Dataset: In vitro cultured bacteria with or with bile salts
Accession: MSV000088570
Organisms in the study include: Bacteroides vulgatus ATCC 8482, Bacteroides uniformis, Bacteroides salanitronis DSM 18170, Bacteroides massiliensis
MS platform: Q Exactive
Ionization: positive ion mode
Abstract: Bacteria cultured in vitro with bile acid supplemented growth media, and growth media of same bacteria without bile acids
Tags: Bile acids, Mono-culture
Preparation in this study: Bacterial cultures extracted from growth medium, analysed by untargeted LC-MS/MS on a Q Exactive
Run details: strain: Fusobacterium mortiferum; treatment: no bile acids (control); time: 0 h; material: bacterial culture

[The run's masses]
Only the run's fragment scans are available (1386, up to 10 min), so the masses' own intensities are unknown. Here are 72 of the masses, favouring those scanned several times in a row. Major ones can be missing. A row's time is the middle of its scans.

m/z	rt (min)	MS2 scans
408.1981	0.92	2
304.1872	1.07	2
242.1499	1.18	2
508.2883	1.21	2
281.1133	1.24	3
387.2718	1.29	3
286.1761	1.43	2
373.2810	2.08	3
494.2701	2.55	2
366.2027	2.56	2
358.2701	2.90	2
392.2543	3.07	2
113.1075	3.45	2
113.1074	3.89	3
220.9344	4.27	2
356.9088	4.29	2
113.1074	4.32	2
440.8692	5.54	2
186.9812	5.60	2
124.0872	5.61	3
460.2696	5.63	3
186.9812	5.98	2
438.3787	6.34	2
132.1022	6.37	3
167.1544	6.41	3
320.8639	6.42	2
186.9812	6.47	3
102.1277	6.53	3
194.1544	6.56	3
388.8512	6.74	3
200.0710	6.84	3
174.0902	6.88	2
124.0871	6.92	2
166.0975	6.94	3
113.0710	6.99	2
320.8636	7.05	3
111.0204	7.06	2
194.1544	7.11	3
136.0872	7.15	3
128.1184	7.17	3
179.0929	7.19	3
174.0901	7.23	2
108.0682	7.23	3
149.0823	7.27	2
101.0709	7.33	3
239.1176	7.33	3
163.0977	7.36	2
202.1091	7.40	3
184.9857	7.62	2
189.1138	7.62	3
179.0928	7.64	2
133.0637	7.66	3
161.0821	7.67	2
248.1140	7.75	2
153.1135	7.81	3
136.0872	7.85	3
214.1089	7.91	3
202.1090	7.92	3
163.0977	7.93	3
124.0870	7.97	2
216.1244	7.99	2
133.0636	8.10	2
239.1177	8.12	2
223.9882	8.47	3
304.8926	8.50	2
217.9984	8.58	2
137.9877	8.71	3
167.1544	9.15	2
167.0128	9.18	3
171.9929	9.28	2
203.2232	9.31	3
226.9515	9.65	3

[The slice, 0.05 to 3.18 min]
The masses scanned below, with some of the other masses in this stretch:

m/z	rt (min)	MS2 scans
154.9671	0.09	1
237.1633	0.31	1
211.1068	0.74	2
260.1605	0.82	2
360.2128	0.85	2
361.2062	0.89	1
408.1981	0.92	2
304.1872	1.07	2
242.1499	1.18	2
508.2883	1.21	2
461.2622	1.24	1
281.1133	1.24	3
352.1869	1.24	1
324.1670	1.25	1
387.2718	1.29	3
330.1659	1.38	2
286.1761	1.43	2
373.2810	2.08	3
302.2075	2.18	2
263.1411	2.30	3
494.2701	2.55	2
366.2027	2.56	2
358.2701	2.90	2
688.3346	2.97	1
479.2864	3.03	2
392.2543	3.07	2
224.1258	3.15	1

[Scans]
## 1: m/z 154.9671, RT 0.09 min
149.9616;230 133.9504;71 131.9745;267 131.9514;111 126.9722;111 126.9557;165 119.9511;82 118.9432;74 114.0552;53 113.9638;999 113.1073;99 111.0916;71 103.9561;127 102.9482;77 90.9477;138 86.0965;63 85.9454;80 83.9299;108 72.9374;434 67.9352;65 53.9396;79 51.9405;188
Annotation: Reads as inorganic or metal-containing ion.

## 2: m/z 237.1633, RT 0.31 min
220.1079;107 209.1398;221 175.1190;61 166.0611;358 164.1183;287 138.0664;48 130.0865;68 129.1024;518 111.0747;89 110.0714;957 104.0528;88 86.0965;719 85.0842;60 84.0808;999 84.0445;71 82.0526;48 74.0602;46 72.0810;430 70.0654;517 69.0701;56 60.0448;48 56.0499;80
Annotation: By mass alone: 86.0965 C5H12N+, 72.0810 C4H10N+, 69.0701 C5H9+. Commonly read as 86.0965 (leucine or isoleucine immonium), though other structures fit. Formula: undetermined. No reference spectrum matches.

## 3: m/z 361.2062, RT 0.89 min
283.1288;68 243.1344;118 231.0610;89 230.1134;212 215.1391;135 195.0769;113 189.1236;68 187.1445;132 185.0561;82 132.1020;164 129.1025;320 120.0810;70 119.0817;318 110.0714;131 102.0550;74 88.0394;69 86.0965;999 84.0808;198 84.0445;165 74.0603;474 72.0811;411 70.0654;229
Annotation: Ion C15H29N4O6+, likely [M+H]+ of C15H28N4O6; structure open.

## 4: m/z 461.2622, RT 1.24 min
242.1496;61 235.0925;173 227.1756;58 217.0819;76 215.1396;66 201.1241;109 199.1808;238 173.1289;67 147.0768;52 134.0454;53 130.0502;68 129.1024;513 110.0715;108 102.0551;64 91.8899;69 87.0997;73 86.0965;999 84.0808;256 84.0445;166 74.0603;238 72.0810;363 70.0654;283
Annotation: Ion C20H37N4O8+, likely [M+H]+ of C20H36N4O8; structure open. Likely class: Polypeptides. A better scan would help confirm this.

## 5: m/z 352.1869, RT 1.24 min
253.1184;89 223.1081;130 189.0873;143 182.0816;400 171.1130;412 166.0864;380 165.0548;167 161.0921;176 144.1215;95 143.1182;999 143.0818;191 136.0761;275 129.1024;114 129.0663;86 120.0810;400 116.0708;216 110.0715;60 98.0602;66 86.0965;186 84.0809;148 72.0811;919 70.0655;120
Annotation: [M+H]+ of C17H25N3O5; a weak lead is Ala-Val-Tyr, CC(N)C(=O)NC(C(=O)NC(Cc1ccc(O)cc1)C(=O)O)C(C)C or something close to it. Likely class: Polypeptides.

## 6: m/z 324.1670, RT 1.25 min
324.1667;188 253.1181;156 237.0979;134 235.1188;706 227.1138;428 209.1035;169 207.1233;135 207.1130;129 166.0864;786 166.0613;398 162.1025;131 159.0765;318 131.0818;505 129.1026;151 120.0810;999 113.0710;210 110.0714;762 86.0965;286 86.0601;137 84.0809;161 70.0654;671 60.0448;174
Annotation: Ion C14H22N5O4+, likely [M+H]+ of C14H21N5O4; structure open.
Structure candidates for C14H21N5O4 [M+H]+, most likely first: CC(NC(=O)C(Cc1cnc[nH]1)NC(=O)C1CCCN1)C(=O)O 0.06; CC(NC(=O)C1CCCN1C(=O)C(N)Cc1cnc[nH]1)C(=O)O 0.05; not listed 0.89

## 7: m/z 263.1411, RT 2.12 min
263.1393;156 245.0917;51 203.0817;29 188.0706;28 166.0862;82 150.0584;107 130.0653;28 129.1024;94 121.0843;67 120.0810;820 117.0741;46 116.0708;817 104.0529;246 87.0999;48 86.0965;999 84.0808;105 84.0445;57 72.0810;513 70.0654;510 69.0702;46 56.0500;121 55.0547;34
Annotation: Ion C11H23N2O3S+, likely [M+H]+ of C11H22N2O3S; structure open. Likely class: Carboxylic acids and derivatives.
Structure candidates for C11H22N2O3S [M+H]+, most likely first: Leu-met, CSCCC(NC(=O)C(N)CC(C)C)C(=O)O 0.17; H-Ile-Met-OH, CCC(C)C(N)C(=O)NC(CCSC)C(=O)O 0.07; not listed 0.76

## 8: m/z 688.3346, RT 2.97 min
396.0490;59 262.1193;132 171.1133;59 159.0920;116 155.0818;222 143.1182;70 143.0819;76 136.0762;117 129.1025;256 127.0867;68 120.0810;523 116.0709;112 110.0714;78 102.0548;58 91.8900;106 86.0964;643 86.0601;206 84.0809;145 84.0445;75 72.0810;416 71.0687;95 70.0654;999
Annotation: By mass alone: 129.1025 C6H13N2O+, 120.0810 C8H10N+, 86.0964 C5H12N+, 72.0810 C4H10N+, 70.0654 C4H8N+. Commonly read as 120.0810 (phenylalanine immonium), 86.0964 (leucine or isoleucine immonium), 70.0654 (proline immonium), though other structures fit. Formula: undetermined. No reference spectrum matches.

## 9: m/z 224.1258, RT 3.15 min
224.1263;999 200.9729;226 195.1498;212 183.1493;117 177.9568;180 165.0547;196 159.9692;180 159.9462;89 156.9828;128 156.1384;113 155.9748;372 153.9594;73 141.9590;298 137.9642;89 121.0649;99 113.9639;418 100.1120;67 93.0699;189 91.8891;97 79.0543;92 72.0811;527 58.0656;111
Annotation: Ion formula probably C10H19NNaO3+. This ion alone may not settle the call. Some main peaks are unassigned, so the spectrum may be mixed.

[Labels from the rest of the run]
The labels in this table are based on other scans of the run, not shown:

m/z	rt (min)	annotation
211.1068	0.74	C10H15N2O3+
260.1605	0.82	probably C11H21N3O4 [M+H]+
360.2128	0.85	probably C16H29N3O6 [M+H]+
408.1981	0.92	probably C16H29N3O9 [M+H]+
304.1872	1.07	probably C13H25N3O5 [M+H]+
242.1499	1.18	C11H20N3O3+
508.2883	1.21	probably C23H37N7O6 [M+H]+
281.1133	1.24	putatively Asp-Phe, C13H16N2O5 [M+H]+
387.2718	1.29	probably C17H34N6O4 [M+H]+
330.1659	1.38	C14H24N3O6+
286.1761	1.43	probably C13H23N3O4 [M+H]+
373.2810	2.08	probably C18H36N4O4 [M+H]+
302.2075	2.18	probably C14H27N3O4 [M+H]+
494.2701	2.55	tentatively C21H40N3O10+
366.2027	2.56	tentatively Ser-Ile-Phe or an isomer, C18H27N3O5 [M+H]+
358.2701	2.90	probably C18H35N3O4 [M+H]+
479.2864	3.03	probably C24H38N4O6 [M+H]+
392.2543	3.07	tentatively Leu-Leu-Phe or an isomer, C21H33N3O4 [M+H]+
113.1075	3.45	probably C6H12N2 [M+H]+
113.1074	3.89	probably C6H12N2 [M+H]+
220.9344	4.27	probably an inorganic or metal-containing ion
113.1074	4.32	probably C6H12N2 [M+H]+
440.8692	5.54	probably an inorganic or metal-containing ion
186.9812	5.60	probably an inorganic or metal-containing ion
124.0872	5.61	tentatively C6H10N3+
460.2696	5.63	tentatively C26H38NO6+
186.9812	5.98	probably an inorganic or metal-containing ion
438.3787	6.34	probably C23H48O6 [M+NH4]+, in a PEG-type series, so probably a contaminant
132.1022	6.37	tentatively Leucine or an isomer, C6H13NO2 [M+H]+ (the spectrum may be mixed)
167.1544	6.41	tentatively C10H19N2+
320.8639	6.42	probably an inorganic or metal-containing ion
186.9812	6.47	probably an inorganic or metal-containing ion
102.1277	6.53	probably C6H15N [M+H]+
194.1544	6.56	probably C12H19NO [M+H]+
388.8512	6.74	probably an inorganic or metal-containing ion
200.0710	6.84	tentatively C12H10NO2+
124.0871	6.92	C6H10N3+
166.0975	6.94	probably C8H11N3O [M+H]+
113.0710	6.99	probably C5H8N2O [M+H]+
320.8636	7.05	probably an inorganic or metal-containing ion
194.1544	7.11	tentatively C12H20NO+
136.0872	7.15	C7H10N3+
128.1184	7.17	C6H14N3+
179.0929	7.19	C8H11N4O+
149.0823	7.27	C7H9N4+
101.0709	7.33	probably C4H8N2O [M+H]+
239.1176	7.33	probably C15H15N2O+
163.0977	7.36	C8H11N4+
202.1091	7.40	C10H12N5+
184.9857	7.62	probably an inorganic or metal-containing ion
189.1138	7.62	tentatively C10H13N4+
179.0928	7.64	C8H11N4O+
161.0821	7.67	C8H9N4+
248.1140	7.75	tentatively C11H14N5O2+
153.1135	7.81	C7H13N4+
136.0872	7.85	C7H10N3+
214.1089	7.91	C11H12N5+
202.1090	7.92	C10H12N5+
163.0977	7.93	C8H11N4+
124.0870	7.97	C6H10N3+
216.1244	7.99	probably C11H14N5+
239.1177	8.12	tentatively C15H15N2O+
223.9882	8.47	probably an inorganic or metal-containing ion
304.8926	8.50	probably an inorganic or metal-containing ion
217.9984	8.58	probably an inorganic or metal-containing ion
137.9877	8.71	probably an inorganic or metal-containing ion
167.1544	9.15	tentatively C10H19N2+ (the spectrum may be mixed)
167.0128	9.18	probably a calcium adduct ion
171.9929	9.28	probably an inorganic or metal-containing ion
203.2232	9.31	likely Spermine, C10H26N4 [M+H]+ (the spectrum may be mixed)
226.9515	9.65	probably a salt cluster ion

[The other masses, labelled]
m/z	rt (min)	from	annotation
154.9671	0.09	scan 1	probably an inorganic or metal-containing ion
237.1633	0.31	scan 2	unknown
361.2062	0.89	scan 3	probably C15H28N4O6 [M+H]+
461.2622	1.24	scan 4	probably C20H36N4O8 [M+H]+
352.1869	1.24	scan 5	tentatively Ala-Val-Tyr or an isomer, C17H25N3O5 [M+H]+
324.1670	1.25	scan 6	probably C14H21N5O4 [M+H]+
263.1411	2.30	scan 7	probably C11H22N2O3S [M+H]+
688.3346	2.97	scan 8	unknown
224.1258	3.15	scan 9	tentatively C10H19NNaO3+ (the spectrum may be mixed)
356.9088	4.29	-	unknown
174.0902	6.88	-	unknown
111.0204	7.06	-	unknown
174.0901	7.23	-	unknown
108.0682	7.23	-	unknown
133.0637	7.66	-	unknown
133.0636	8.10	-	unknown